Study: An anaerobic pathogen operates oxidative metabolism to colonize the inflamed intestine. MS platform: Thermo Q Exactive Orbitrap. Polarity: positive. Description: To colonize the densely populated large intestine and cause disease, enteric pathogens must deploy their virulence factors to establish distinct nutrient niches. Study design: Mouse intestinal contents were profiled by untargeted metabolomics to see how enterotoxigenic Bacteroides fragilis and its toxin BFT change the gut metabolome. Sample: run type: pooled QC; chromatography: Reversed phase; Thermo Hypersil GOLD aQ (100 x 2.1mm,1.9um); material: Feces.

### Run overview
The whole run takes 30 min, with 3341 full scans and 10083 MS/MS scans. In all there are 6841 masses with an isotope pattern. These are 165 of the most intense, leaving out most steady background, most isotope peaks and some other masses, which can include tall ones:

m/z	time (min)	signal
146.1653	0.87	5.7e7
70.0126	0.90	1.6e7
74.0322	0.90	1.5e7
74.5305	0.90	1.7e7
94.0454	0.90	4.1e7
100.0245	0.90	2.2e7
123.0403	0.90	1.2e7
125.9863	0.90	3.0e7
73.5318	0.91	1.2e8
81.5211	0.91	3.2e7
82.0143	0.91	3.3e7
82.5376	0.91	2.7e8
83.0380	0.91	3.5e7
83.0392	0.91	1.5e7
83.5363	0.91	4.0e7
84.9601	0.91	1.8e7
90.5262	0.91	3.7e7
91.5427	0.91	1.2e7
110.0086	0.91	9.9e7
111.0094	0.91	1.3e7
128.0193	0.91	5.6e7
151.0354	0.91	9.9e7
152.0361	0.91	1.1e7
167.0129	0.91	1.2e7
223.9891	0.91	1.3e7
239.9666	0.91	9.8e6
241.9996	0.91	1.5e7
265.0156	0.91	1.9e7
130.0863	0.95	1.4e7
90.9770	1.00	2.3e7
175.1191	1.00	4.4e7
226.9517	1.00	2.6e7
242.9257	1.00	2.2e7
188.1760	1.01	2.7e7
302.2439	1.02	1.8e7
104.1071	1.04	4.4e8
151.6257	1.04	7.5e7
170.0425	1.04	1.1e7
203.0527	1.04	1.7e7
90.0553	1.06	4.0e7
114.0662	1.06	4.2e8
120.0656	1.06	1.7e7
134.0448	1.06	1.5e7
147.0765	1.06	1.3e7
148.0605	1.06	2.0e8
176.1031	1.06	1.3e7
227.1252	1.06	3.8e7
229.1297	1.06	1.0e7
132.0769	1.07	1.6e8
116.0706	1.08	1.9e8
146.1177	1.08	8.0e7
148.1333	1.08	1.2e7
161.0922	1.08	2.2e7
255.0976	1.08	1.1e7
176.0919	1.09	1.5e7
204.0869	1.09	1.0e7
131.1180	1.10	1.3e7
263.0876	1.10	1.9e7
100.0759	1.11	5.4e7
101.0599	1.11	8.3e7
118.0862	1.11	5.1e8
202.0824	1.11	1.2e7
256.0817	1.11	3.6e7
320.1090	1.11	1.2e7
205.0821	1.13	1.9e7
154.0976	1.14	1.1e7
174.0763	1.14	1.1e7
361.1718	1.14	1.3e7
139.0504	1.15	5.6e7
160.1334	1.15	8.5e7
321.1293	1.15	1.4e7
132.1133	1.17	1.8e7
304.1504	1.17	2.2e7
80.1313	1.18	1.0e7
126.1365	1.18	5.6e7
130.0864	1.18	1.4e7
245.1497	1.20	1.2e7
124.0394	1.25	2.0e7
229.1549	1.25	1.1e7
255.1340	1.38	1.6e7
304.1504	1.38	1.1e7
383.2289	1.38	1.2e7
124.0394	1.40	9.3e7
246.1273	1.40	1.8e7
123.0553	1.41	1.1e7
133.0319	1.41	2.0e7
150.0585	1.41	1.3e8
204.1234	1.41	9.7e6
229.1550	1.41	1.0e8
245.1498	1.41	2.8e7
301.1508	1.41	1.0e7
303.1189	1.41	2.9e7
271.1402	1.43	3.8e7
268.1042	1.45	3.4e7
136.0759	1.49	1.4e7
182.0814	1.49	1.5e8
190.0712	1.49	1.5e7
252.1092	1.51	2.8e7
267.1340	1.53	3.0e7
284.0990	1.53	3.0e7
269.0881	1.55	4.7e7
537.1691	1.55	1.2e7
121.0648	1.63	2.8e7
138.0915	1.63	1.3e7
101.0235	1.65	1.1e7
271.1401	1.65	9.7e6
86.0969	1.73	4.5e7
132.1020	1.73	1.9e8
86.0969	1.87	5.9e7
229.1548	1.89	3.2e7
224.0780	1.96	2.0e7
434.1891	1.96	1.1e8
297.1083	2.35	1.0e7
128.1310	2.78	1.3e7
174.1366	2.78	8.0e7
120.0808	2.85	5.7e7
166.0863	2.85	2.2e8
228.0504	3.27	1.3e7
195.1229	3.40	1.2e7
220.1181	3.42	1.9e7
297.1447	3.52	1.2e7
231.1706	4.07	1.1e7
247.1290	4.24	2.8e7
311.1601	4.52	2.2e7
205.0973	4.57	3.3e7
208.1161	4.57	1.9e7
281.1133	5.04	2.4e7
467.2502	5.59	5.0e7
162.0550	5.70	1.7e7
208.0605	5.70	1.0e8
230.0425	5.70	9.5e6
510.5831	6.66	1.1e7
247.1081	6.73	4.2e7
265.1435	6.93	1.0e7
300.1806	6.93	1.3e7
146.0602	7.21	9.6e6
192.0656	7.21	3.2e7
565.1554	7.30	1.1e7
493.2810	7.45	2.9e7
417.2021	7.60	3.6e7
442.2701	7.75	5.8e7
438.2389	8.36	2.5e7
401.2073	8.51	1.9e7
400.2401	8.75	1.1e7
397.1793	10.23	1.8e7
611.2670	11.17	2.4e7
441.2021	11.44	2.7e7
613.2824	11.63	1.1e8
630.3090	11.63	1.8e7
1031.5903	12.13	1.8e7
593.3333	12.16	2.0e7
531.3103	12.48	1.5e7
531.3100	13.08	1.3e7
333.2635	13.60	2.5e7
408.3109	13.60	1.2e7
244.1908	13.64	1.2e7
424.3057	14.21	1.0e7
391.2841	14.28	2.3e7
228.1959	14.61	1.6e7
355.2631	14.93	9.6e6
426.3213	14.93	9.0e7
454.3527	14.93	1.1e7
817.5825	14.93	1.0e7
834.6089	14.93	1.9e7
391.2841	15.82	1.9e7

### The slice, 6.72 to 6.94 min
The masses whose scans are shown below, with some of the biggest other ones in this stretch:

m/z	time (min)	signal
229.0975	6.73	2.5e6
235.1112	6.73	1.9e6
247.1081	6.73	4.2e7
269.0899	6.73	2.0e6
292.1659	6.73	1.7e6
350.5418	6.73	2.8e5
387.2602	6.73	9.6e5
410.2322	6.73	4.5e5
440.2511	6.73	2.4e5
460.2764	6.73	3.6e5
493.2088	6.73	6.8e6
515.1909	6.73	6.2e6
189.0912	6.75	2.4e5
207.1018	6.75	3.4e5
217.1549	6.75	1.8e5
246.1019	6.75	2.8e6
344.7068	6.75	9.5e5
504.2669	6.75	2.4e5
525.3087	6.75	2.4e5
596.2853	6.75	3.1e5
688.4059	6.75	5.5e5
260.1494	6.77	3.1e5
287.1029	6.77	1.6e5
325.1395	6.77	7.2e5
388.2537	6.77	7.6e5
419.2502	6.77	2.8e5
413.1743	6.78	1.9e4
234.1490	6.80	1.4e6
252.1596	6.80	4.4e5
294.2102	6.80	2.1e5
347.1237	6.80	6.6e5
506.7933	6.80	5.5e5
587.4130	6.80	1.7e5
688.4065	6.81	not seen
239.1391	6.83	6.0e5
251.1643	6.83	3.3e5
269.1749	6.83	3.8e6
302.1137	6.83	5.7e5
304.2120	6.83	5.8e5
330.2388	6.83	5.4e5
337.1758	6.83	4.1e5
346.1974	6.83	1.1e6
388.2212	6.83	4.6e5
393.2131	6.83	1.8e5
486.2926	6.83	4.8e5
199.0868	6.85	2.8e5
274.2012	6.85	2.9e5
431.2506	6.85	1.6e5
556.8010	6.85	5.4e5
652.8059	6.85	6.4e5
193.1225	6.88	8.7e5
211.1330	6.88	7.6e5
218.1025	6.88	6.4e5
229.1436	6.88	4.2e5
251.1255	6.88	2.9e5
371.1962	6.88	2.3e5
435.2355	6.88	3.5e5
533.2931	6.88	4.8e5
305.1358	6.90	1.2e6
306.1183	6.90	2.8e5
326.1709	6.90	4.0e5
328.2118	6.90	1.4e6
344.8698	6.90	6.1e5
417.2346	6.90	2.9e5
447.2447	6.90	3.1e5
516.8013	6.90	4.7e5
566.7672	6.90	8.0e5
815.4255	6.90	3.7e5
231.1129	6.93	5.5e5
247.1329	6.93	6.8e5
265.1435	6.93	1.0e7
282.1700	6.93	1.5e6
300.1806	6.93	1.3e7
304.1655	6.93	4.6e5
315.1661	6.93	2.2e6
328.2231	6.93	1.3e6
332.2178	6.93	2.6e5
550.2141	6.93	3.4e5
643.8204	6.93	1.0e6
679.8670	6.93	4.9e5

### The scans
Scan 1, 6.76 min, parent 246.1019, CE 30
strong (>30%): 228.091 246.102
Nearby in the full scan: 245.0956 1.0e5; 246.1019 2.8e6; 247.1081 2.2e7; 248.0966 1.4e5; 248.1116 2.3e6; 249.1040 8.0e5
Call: Neutral losses: H2O to 228.091. No confident formula. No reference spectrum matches.

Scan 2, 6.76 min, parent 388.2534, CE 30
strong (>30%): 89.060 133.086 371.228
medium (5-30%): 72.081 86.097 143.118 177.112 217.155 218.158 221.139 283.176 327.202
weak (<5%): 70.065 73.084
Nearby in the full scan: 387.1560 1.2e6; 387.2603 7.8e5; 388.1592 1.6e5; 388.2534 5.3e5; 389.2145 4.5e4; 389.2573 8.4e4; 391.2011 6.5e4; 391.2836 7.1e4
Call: [M+NH4]+ of C16H34O9, probably Octaethylene glycol, OCCOCCOCCOCCOCCOCCOCCOCCO. Likely class: Organooxygen compounds.
Assigned peaks:
  371.228 C16H35O9+
  327.202 C14H31O8+ (piece *OCCOCCOCCOCCOCCOCCOCCO)
  283.176 C12H27O7+ (piece *OCCOCCOCCOCCOCCOCCO)
  177.112 C8H17O4+ (piece *CCOCCOCCOCCO)
  133.086 C6H13O3+ (piece *CCOCCOCCO)
  89.060 C4H9O2+ (piece *CCOCCO)
Possible structures for C16H34O9 [M+NH4]+ (probability):
  Octaethylene glycol, OCCOCCOCCOCCOCCOCCOCCOCCO (89%)
  other (11%)

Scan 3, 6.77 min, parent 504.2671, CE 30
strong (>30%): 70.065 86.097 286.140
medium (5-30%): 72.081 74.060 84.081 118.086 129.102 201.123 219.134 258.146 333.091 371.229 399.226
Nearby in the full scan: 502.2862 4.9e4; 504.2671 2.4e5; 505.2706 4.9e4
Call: Low-mass fragments fit 129.102 C6H13N2O+, 118.086 C5H12NO2+, 86.097 C5H12N+, 84.081 C5H10N+, 74.060 C3H8NO+, 72.081 C4H10N+, 70.065 C4H8N+. Often a marker: 86.097 (leucine or isoleucine immonium), 84.081 (lysine or pipecolate immonium), 70.065 (proline immonium); isomers are possible. Candidate ion formulas, none certain: C21H38N5O9+, score 0.18. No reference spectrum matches.

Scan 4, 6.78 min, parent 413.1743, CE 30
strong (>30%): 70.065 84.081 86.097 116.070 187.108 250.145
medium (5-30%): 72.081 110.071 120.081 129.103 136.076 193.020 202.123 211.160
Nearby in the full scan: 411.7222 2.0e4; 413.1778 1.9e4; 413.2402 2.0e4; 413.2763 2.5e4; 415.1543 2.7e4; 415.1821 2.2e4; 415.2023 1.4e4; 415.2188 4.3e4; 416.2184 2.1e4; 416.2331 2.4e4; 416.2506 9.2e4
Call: Low-mass fragments fit 136.076 C8H10NO+, 129.103 C6H13N2O+, 120.081 C8H10N+, 116.070 C5H10NO2+, 110.071 C5H8N3+, 86.097 C5H12N+, 84.081 C5H10N+, 72.081 C4H10N+, 70.065 C4H8N+. Often a marker: 136.076 (tyrosine immonium), 120.081 (phenylalanine immonium), 86.097 (leucine or isoleucine immonium); isomers are possible. Candidate ion formulas, none certain: C19H29N2O6S+, score 0.36. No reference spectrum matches. The spectrum may be mixed.

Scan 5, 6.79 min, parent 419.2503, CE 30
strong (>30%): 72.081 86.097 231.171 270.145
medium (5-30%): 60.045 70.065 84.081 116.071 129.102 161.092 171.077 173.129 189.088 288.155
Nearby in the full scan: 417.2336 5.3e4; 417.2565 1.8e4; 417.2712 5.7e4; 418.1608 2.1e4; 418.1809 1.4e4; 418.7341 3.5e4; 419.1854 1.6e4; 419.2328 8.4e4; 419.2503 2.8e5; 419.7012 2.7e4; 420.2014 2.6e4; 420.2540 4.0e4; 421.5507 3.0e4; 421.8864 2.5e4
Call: Likely formula C18H34N4O7 ([M+H]+, ion C18H35N4O7+). Likely class: Carboxylic acids and derivatives.
Assigned peaks:
  288.155 C12H22N3O5+
  270.145 C12H20N3O4+
  231.171 C11H23N2O3+
  189.088 C7H13N2O4+
  173.129 C8H17N2O2+
  171.077 C7H11N2O3+
  161.092 C6H13N2O3+
  129.102 C6H13N2O+
  116.071 C5H10NO2+
  86.097 C5H12N+
  84.081 C5H10N+
  72.081 C4H10N+
  70.065 C4H8N+
  60.045 C2H6NO+
Possible structures for C18H34N4O7 [M+H]+ (probability):
  CC(C)CC(NC(=O)C(NC(=O)C(NC(=O)C(N)CO)C(C)O)C(C)C)C(=O)O (22%)
  CCC(C)C(NC(=O)C(NC(=O)C(NC(=O)C(N)CO)C(C)O)C(C)C)C(=O)O (in silico) (3%)
  other (75%)

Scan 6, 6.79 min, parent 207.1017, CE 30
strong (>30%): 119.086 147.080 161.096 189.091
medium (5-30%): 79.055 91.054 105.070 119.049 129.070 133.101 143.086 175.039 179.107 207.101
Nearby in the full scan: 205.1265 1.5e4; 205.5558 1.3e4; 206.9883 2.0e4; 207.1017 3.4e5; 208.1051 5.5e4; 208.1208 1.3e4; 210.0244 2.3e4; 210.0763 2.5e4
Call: Composition C12H15O3+; not identified further.
Assigned peaks:
  207.101 precursor
  189.091 C12H13O2+
  179.107 C11H15O2+
  161.096 C11H13O+
  147.080 C10H11O+
  143.086 C11H11+
  133.101 C10H13+
  129.070 C10H9+
  119.086 C9H11+
  119.049 C8H7O+
  105.070 C8H9+
  91.054 C7H7+
  79.055 C6H7+

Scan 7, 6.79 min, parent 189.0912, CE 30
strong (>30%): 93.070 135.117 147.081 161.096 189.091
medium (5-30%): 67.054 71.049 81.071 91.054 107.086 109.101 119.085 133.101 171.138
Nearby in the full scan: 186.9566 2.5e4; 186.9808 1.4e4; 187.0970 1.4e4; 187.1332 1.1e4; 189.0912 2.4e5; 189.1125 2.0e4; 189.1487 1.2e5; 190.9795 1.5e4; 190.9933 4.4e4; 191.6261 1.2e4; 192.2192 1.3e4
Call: Elutes with scan 6, whose fragments include this mass, so it may be a piece formed before the scan. Without that clue: Composition C12H13O2+; not identified further.
Assigned peaks:
  189.091 precursor
  161.096 C11H13O+
  147.081 C10H11O+
  133.101 C10H13+
  119.085 C9H11+
  107.086 C8H11+
  93.070 C7H9+
  91.054 C7H7+
  81.071 C6H9+
  71.049 C4H7O+
  67.054 C5H7+

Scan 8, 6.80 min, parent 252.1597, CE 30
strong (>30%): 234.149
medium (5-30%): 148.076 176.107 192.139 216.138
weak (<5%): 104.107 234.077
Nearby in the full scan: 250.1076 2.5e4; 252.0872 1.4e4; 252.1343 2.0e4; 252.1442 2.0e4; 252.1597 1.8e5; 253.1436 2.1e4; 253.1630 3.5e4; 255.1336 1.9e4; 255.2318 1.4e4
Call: Likely formula C14H21NO3 ([M+H]+, ion C14H22NO3+).
Assigned peaks:
  234.149 C14H20NO2+
  216.138 C14H18NO+
  192.139 C12H18NO+
  176.107 C11H14NO+
  148.076 C9H10NO+

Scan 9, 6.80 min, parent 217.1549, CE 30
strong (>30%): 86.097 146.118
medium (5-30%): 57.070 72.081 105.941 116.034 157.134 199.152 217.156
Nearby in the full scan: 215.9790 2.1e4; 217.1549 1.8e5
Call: Likely formula C10H20N2O3 ([M+H]+, ion C10H21N2O3+). Likely class: Carboxylic acids and derivatives.
Assigned peaks:
  217.156 precursor
  157.134 C8H17N2O+
  146.118 C7H16NO2+
  116.034 C4H6NO3+
  86.097 C5H12N+
  72.081 C4H10N+
  57.070 C4H9+

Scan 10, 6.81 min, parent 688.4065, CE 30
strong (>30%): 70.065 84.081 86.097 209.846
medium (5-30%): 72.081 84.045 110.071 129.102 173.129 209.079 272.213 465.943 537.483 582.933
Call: Tentative composition C31H58N7O8S+. A better scan would help confirm this.
Assigned peaks:
  272.213 C17H26N3+
  209.079 C7H9N6O2+
  173.129 C8H17N2O2+
  129.102 C6H13N2O+
  110.071 C5H8N3+
  86.097 C5H12N+
  84.081 C5H10N+
  84.045 C4H6NO+
  72.081 C4H10N+
  70.065 C4H8N+
Possible structures for C31H57N7O8S [M+H]+ (probability):
  CCC(C)C(NC(=O)C(NC(=O)C(N)C(C)C)C(C)O)C(=O)NC(CCSC)C(=O)N1CCCC1C(=O)NC(CCCCN)C(=O)O (13%)
  other (87%)

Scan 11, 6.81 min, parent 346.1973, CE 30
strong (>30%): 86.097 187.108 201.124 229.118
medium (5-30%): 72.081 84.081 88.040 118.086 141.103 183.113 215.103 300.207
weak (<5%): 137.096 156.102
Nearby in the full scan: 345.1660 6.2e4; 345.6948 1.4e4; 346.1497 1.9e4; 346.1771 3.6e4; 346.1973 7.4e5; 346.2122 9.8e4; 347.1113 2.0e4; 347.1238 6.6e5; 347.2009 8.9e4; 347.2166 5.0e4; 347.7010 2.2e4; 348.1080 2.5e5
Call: [M+H]+ of C15H27N3O6; a weak lead is Asp-Leu-Val, CC(C)CC(NC(=O)C(N)CC(=O)O)C(=O)NC(C(=O)O)C(C)C or something close to it.
Assigned peaks:
  229.118 C10H17N2O4+
  215.103 C9H15N2O4+
  201.124 C9H17N2O3+
  187.108 C8H15N2O3+
  183.113 C9H15N2O2+
  156.102 C8H14NO2+
  141.103 C7H13N2O+
  118.086 C5H12NO2+
  88.040 C3H6NO2+
  86.097 C5H12N+
  84.081 C5H10N+
  72.081 C4H10N+
Possible structures for C15H27N3O6 [M+H]+ (probability):
  Asp-Leu-Val, CC(C)CC(NC(=O)C(N)CC(=O)O)C(=O)NC(C(=O)O)C(C)C (8%)
  Asp-Ile-Val, CCC(C)C(NC(=O)C(N)CC(=O)O)C(=O)NC(C(=O)O)C(C)C (7%)
  other (85%)

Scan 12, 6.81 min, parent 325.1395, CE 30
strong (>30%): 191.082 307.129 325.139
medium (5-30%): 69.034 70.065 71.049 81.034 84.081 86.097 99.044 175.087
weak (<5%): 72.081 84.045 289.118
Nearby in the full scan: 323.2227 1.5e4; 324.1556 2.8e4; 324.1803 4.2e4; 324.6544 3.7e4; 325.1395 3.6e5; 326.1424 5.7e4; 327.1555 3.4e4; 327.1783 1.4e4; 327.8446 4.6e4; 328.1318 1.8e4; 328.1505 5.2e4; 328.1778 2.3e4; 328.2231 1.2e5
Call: [M+H]+ of C15H20N2O6, probably Quinoxalinedione + 2Methyl +, Cc1cc2[nH]c(=O)c(=O)n(CC(O)C(O)C(O)CO)c2cc1C. Likely class: Diazanaphthalenes.
Assigned peaks:
  325.139 precursor
  307.129 C15H19N2O5+
  191.082 C10H11N2O2+ (piece *n1c(=O)c(=O)[nH]c2cc(C)c(C)cc21)
  175.087 C10H11N2O+
  99.044 C5H7O2+
  86.097 C5H12N+
  84.081 C5H10N+
  81.034 C5H5O+
  72.081 C4H10N+
  71.049 C4H7O+
  70.065 C4H8N+
  69.034 C4H5O+
Possible structures for C15H20N2O6 [M+H]+ (probability):
  Quinoxalinedione + 2Methyl +, Cc1cc2[nH]c(=O)c(=O)n(CC(O)C(O)C(O)CO)c2cc1C (82%)
  other (18%)

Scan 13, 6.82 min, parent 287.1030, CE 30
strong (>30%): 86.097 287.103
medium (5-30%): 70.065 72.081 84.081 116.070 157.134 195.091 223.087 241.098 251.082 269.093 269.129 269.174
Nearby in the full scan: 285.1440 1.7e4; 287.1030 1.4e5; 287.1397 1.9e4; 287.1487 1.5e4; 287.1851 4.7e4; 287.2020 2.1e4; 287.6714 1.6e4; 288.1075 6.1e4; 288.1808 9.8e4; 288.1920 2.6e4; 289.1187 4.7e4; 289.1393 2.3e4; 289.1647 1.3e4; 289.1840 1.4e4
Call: Neutral losses: H2O to 269.093, 2 H2O to 251.082, CH2O2 to 241.098, CH2O2 + H2O to 223.087. Low-mass fragments fit 116.070 C5H10NO2+, 86.097 C5H12N+, 84.081 C5H10N+, 72.081 C4H10N+, 70.065 C4H8N+. Often a marker: 86.097 (leucine or isoleucine immonium), 84.081 (lysine or pipecolate immonium), 70.065 (proline immonium); isomers are possible. No confident formula. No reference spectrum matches.

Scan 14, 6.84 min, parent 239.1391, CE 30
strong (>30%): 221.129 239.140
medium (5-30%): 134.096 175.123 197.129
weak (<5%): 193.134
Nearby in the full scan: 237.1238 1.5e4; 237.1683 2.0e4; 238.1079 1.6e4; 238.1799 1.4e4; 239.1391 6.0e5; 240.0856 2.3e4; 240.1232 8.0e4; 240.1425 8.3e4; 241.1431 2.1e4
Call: Composition C12H19N2O3+; not identified further.
Assigned peaks:
  239.140 precursor
  221.129 C12H17N2O2+
  197.129 C10H17N2O2+
  193.134 C11H17N2O+
  175.123 C11H15N2+
  134.096 C9H12N+

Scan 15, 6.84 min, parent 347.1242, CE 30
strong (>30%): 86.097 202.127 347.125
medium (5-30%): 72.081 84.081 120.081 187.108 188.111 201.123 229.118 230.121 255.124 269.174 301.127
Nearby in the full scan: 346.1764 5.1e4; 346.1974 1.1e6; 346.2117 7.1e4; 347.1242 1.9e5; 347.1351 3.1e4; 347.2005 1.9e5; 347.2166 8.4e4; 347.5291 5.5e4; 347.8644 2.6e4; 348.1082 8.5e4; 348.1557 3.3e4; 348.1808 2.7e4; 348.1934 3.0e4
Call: Composition C17H19N2O6+; not identified further. A better scan would help confirm this. The spectrum may be mixed.

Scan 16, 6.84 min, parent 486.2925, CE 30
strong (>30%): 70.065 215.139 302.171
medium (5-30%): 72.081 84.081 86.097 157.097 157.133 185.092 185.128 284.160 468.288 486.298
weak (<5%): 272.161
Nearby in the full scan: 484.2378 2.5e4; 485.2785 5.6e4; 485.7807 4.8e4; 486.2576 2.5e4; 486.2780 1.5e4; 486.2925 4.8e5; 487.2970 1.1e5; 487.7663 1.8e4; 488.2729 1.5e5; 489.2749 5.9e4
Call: Likely formula C22H39N5O7 ([M+H]+, ion C22H40N5O7+). Likely class: Polypeptides.
Assigned peaks:
  486.298 precursor
  302.171 C13H24N3O5+
  284.160 C13H22N3O4+
  272.161 C12H22N3O4+
  215.139 C10H19N2O3+
  185.128 C9H17N2O2+
  185.092 C8H13N2O3+
  157.133 C8H17N2O+
  157.097 C7H13N2O2+
  86.097 C5H12N+
  84.081 C5H10N+
  72.081 C4H10N+
  70.065 C4H8N+
Possible structures for C22H39N5O7 [M+H]+ (probability):
  CC(C)CC(NC(=O)C(C)N)C(=O)NC(CO)C(=O)N1CCCC1C(=O)NC(C(=O)O)C(C)C (in silico) (6%)
  CC(C)CC(N)C(=O)NC(C)C(=O)NC(CO)C(=O)N1CCCC1C(=O)NC(C(=O)O)C(C)C (in silico) (6%)
  other (88%)

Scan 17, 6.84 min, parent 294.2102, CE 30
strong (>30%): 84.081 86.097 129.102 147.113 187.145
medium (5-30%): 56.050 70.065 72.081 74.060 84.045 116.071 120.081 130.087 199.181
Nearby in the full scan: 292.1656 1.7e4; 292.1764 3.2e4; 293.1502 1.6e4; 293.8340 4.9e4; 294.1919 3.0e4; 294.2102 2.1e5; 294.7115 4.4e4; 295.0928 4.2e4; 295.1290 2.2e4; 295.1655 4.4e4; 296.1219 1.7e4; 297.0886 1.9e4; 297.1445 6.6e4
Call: Low-mass fragments fit 86.097 C5H12N+, 84.081 C5H10N+, 84.045 C4H6NO+, 74.060 C3H8NO+, 72.081 C4H10N+, 70.065 C4H8N+, 56.050 C3H6N+. Often a marker: 86.097 (leucine or isoleucine immonium), 84.081 (lysine or pipecolate immonium), 70.065 (proline immonium); isomers are possible. No confident formula. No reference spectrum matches.

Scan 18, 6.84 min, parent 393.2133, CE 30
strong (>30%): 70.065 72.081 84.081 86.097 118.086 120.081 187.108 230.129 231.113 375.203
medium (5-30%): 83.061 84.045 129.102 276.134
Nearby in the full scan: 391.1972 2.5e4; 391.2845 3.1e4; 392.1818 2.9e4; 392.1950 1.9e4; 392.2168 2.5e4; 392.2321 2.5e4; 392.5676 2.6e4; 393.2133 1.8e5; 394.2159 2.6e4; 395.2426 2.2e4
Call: Likely Gln-Phe-Val, CC(C)C(NC(=O)C(Cc1ccccc1)NC(=O)C(N)CCC(N)=O)C(=O)O or a close isomer (C19H28N4O5, [M+H]+). Likely class: Polypeptides.
Assigned peaks:
  375.203 C19H27N4O4+
  276.134 C14H18N3O3+
  231.113 C13H15N2O2+
  230.129 C13H16N3O+
  187.108 C8H15N2O3+
  129.102 C6H13N2O+
  120.081 C8H10N+
  118.086 C5H12NO2+
  86.097 C5H12N+
  84.081 C5H10N+
  84.045 C4H6NO+
  83.061 C4H7N2+
  72.081 C4H10N+
  70.065 C4H8N+

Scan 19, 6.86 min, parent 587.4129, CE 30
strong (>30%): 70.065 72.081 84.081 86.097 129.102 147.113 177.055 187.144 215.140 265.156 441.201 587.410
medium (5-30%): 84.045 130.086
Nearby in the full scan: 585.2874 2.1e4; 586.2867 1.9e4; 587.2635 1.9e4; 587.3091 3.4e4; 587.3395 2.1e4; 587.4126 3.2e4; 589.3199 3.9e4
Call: Likely formula C28H54N6O7 ([M+H]+, ion C28H55N6O7+). Likely class: Carboxylic acids and derivatives. A better scan would help confirm this. The spectrum may be mixed.
Assigned peaks:
  587.410 precursor
  265.156 C14H21N2O3+
  215.140 C10H19N2O3+
  187.144 C9H19N2O2+
  177.055 C10H9O3+
  147.113 C6H15N2O2+
  130.086 C6H12NO2+
  129.102 C6H13N2O+
  86.097 C5H12N+
  84.081 C5H10N+
  84.045 C4H6NO+
  72.081 C4H10N+
  70.065 C4H8N+

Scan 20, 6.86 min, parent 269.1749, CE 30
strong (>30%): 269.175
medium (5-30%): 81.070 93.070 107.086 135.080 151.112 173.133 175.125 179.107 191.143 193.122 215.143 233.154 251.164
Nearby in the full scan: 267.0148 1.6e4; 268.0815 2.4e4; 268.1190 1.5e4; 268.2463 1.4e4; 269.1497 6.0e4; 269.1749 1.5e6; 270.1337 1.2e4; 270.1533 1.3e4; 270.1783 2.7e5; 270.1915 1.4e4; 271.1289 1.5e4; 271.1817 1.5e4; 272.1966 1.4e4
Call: Composition C15H25O4+; not identified further.
Assigned peaks:
  269.175 precursor
  251.164 C15H23O3+
  233.154 C15H21O2+
  215.143 C15H19O+
  193.122 C12H17O2+
  191.143 C13H19O+
  179.107 C11H15O2+
  173.133 C13H17+
  151.112 C10H15O+
  135.080 C9H11O+
  107.086 C8H11+
  93.070 C7H9+
  81.070 C6H9+

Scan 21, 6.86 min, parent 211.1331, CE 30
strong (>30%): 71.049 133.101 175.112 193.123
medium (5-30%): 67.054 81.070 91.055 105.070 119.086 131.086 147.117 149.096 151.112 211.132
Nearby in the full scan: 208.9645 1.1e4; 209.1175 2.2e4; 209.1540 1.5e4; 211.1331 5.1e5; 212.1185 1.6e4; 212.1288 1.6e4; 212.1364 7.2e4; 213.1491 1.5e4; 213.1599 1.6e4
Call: Composition C12H19O3+; not identified further.
Assigned peaks:
  211.132 precursor
  193.123 C12H17O2+
  175.112 C12H15O+
  151.112 C10H15O+
  149.096 C10H13O+
  147.117 C11H15+
  133.101 C10H13+
  131.086 C10H11+
  119.086 C9H11+
  105.070 C8H9+
  91.055 C7H7+
  81.070 C6H9+
  71.049 C4H7O+
  67.054 C5H7+

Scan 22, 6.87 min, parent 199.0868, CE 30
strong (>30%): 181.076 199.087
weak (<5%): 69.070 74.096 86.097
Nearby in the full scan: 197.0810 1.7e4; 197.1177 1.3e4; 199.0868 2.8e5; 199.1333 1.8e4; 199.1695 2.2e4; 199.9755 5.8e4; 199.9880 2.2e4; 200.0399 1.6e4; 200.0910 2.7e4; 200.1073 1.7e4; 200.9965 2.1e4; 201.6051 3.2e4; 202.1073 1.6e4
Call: Likely formula C12H10N2O ([M+H]+, ion C12H11N2O+).
Assigned peaks:
  199.087 precursor
  181.076 C12H9N2+
Possible structures for C12H10N2O [M+H]+ (probability):
  OCc1nccc2c1[nH]c1ccccc12 (18%)
  9H-pyrido[3,4-b]indol-3-ylmethanol, OCc1cc2c(cn1)[nH]c1ccccc12 (9%)
  other (73%)

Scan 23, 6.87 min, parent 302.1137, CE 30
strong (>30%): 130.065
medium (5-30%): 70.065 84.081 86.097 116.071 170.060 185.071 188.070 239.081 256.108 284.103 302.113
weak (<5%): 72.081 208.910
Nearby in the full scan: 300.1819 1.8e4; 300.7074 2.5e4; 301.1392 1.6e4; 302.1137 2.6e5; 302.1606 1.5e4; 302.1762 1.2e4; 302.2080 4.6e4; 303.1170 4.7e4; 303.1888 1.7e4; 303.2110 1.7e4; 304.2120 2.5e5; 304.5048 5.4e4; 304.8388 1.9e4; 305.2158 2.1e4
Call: Formula only (level 4): C15H15N3O4, [M+H]+.
Assigned peaks:
  302.113 precursor
  284.103 C15H14N3O3+
  256.108 C14H14N3O2+
  239.081 C14H11N2O2+
  188.070 C11H10NO2+
  185.071 C11H9N2O+
  170.060 C11H8NO+
  130.065 C9H8N+
  116.071 C5H10NO2+
  84.081 C5H10N+
  72.081 C4H10N+
  70.065 C4H8N+

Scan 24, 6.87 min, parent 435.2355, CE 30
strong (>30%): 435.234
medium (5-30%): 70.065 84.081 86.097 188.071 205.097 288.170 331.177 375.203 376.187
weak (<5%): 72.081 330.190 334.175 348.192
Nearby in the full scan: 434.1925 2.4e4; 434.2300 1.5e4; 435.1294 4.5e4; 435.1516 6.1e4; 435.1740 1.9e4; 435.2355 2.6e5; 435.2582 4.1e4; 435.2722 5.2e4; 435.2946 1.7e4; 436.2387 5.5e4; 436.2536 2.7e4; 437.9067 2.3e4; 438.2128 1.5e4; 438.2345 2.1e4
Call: Low-mass fragments fit 86.097 C5H12N+, 84.081 C5H10N+, 72.081 C4H10N+, 70.065 C4H8N+. Often a marker: 86.097 (leucine or isoleucine immonium), 84.081 (lysine or pipecolate immonium), 70.065 (proline immonium); isomers are possible. No confident formula. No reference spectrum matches.

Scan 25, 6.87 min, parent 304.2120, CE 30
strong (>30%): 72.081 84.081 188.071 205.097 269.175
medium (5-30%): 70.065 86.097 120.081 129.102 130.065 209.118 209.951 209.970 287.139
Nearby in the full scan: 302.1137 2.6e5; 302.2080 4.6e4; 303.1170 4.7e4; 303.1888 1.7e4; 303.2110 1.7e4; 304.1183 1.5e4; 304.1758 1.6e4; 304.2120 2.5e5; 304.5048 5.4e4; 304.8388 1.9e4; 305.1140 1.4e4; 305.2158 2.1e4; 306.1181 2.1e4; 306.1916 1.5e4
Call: Tentative composition C15H30NO5+. A better scan would help confirm this.
Assigned peaks:
  269.175 C15H25O4+
  209.118 C12H17O3+

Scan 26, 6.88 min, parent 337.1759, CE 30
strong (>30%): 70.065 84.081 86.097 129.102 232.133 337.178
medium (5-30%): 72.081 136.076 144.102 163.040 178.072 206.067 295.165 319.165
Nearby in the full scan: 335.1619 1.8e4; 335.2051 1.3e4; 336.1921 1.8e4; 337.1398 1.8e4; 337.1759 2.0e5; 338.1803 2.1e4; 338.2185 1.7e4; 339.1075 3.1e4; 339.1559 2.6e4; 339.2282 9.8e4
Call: Likely formula C17H24N2O5 ([M+H]+, ion C17H25N2O5+). Likely class: Carboxylic acids and derivatives.
Assigned peaks:
  337.178 precursor
  319.165 C17H23N2O4+
  295.165 C15H23N2O4+
  232.133 C14H18NO2+
  163.040 C9H7O3+
  144.102 C7H14NO2+
  136.076 C8H10NO+
  129.102 C6H13N2O+
  86.097 C5H12N+
  84.081 C5H10N+
  72.081 C4H10N+
  70.065 C4H8N+
Possible structures for C17H24N2O5 [M+H]+ (probability):
  CC(=O)NC(CCCCNC(=O)CCc1ccc(O)cc1)C(=O)O (in silico) (13%)
  CC(=O)NC(CCCCNC(Cc1ccccc1)C(=O)O)C(=O)O (8%)
  other (79%)

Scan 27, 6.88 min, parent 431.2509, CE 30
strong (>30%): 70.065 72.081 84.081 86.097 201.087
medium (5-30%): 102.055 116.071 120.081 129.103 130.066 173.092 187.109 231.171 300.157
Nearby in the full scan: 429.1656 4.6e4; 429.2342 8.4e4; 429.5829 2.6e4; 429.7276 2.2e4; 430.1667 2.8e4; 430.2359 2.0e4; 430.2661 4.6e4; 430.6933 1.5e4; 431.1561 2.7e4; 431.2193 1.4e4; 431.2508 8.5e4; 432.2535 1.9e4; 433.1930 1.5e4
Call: Likely formula C19H34N4O7 ([M+H]+, ion C19H35N4O7+).
Assigned peaks:
  300.157 C15H24O6+•
  231.171 C11H23N2O3+
  201.087 C8H13N2O4+
  187.109 C8H15N2O3+
  173.092 C7H13N2O3+
  130.066 C9H8N+
  129.103 C6H13N2O+
  120.081 C8H10N+
  116.071 C5H10NO2+
  102.055 C4H8NO2+
  86.097 C5H12N+
  84.081 C5H10N+
  72.081 C4H10N+
  70.065 C4H8N+

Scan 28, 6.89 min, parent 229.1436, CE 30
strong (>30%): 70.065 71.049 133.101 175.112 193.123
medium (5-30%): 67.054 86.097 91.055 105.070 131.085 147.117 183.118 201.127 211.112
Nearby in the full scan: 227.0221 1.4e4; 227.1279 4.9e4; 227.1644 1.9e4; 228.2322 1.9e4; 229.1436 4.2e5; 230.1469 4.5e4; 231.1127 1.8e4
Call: Neutral losses: 2 H2O to 193.123, 3 H2O to 175.112. Low-mass fragments fit 86.097 C5H12N+, 71.049 C4H7O+, 70.065 C4H8N+, 67.054 C5H7+. Often a marker: 70.065 (proline immonium); isomers are possible. No confident formula. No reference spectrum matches.

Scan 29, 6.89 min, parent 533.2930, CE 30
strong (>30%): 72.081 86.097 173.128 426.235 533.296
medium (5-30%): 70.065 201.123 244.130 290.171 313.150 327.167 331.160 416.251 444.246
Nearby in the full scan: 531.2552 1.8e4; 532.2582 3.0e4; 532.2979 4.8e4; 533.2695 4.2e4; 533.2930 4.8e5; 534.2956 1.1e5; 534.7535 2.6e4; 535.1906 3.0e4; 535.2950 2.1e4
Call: Tentative composition C22H41N6O9+.
Assigned peaks:
  533.296 precursor
  444.246 C19H34N5O7+
  426.235 C19H32N5O6+
  416.251 C18H34N5O6+
  327.167 C14H23N4O5+
  290.171 C12H24N3O5+
  244.130 C10H18N3O4+
  201.123 C9H17N2O3+
  173.128 C8H17N2O2+
  86.097 C5H12N+
  72.081 C4H10N+
  70.065 C4H8N+

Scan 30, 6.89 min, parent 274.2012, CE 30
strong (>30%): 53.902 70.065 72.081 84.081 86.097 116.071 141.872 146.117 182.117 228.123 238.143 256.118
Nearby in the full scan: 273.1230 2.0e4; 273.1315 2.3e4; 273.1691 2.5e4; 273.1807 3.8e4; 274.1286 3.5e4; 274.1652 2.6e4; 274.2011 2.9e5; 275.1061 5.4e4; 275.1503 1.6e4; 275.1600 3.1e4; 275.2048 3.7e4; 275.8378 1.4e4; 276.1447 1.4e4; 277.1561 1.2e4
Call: Tentative composition C14H28NO4+. Likely class: Carboxylic acids and derivatives.
Assigned peaks:
  146.117 C7H16NO2+
  116.071 C5H10NO2+
  86.097 C5H12N+
  84.081 C5H10N+
  72.081 C4H10N+
  70.065 C4H8N+

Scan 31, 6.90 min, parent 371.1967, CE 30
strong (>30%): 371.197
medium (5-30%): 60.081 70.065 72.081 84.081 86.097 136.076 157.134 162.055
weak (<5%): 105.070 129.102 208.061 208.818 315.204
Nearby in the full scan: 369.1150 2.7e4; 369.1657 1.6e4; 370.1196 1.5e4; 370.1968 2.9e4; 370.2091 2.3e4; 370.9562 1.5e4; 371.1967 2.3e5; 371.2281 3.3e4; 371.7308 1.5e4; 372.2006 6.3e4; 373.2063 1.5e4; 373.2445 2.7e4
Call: Likely formula C21H27N2O4 ([M]+, ion C21H27N2O4+).
Assigned peaks:
  371.197 precursor
  208.061 C10H10NO4+
  162.055 C9H8NO2+
  157.134 C8H17N2O+
  136.076 C8H10NO+
  129.102 C6H13N2O+
  105.070 C8H9+
  86.097 C5H12N+
  84.081 C5H10N+
  72.081 C4H10N+
  70.065 C4H8N+
  60.081 C3H10N+
Possible structures for C21H27N2O4 [M]+ (probability):
  C[N+](C)(C)C(Cc1ccccc1)C(=O)NC(Cc1ccc(O)cc1)C(=O)O (in silico) (19%)
  other (81%)

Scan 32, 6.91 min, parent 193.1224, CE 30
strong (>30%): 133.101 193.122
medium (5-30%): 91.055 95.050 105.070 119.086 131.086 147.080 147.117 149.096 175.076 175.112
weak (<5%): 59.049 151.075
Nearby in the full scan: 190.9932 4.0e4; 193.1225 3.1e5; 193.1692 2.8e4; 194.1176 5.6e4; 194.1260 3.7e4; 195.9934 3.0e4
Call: Elutes with scan 21, which has this ion among its fragments, so it may be a piece formed before the scan. Going by this scan only: Composition C12H17O2+; not identified further.
Assigned peaks:
  193.122 precursor
  175.112 C12H15O+
  149.096 C10H13O+
  147.117 C11H15+
  147.080 C10H11O+
  133.101 C10H13+
  131.086 C10H11+
  119.086 C9H11+
  105.070 C8H9+
  95.050 C6H7O+
  91.055 C7H7+
  59.049 C3H7O+

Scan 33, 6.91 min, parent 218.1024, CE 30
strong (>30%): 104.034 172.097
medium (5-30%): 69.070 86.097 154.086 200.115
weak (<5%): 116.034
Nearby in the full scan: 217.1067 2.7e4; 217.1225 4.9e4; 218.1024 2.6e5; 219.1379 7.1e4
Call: Likely formula C9H15NO5 ([M+H]+, ion C9H16NO5+). Likely class: Carboxylic acids and derivatives.
Assigned peaks:
  172.097 C8H14NO3+
  154.086 C8H12NO2+
  116.034 C4H6NO3+
  104.034 C3H6NO3+
  86.097 C5H12N+
  69.070 C5H9+
Possible structures for C9H15NO5 [M+H]+ (probability):
  2-[(2-carboxyacetyl)amino]-3-methylpentanoic acid, CCC(C)C(NC(=O)CC(=O)O)C(=O)O (in silico) (19%)
  other (81%)

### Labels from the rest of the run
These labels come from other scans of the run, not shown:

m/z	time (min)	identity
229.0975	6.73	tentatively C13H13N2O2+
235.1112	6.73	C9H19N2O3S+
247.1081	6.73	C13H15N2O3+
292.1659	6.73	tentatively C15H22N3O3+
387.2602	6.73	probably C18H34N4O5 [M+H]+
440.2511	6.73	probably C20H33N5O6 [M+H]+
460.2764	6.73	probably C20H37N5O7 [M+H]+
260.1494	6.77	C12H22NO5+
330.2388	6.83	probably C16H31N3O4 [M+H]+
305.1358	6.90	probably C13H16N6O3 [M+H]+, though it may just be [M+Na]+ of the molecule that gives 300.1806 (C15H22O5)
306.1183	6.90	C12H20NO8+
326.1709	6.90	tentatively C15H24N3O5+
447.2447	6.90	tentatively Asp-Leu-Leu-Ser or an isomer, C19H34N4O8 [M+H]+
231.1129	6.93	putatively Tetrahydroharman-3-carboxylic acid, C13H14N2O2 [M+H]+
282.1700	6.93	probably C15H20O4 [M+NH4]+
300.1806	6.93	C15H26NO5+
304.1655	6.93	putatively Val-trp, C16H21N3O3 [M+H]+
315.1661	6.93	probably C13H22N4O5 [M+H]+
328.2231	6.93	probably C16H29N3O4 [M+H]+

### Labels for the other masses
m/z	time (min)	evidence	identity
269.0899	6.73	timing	probably [M+Na]+ of the molecule that gives 247.1081 (C13H14N2O3)
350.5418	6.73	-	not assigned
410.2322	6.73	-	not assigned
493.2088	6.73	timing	probably [2M+H]+ of the molecule that gives 247.1081 (C13H14N2O3)
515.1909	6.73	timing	probably [2M+Na]+ of the molecule that gives 247.1081 (C13H14N2O3)
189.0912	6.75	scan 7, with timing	C12H13O2+, probably an in-source fragment of the molecule that gives 207.1018 (C12H15O3+)
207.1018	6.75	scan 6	C12H15O3+
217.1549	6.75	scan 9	probably C10H20N2O3 [M+H]+
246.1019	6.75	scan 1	not assigned
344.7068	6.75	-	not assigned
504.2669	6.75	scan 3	not assigned
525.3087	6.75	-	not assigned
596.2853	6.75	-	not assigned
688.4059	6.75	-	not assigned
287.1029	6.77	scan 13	not assigned
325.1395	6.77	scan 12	likely Quinoxalinedione + 2Methyl +, C15H20N2O6 [M+H]+
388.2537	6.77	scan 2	likely Octaethylene glycol, C16H34O9 [M+NH4]+, usually a lab contaminant
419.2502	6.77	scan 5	probably C18H34N4O7 [M+H]+
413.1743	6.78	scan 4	not assigned
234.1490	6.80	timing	probably [M+H-H2O]+ of the molecule that gives 252.1596 (C14H21NO3)
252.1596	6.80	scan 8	probably C14H21NO3 [M+H]+
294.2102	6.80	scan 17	not assigned
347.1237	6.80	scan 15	probably C17H19N2O6+ (the spectrum may be mixed)
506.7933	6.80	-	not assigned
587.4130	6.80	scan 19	probably C28H54N6O7 [M+H]+ (the spectrum may be mixed)
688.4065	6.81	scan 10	tentatively C31H58N7O8S+ (not in the survey scan, so doubtful)
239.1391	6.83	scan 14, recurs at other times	C12H19N2O3+ (perhaps background, or a peak's tail)
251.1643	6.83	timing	probably an in-source fragment of the molecule that gives 269.1749 (C15H25O4+)
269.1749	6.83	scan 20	C15H25O4+
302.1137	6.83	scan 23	probably C15H15N3O4 [M+H]+
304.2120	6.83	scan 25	tentatively C15H30NO5+
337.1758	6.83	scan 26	probably C17H24N2O5 [M+H]+
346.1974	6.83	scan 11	tentatively Asp-Leu-Val or an isomer, C15H27N3O6 [M+H]+
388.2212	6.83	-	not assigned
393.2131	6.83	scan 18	likely Gln-Phe-Val or an isomer, C19H28N4O5 [M+H]+
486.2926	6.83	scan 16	probably C22H39N5O7 [M+H]+
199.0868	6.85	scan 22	probably C12H10N2O [M+H]+
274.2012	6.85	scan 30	tentatively C14H28NO4+
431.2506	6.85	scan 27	probably C19H34N4O7 [M+H]+
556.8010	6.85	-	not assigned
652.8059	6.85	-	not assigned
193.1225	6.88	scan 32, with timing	C12H17O2+, probably an in-source fragment of the molecule that gives 211.1330 (C12H19O3+)
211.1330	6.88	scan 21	C12H19O3+
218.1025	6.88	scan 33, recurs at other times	probably C9H15NO5 [M+H]+ (perhaps background, or a peak's tail)
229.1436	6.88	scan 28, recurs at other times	not assigned (perhaps background, or a peak's tail)
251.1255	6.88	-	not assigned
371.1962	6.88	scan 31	probably C21H27N2O4 [M]+
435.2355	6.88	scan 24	not assigned
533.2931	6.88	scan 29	tentatively C22H41N6O9+
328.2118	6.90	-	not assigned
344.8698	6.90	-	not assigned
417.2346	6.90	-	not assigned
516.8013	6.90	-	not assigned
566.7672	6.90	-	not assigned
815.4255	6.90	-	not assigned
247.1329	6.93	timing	probably [M+H-2H2O]+ of the molecule that gives 300.1806 (C15H22O5)
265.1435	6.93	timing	probably [M+H-H2O]+ of the molecule that gives 300.1806 (C15H22O5)
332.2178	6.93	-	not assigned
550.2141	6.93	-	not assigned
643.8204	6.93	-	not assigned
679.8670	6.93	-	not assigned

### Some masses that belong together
- At 6.73 min, 4 masses probably come from one molecule, C13H14N2O3: 247.1081 [M+H]+, 269.0899 [M+Na]+, 493.2088 [2M+H]+ and 515.1909 [2M+Na]+.
- At 6.80 min, 2 masses probably come from one molecule, C14H21NO3: 252.1596 [M+H]+ and 234.1490 [M+H-H2O]+.
- At 6.93 min, 3 masses probably come from one molecule, C15H22O5: 300.1806 [M+NH4]+, 265.1435 [M+H-H2O]+ and 247.1329 [M+H-2H2O]+.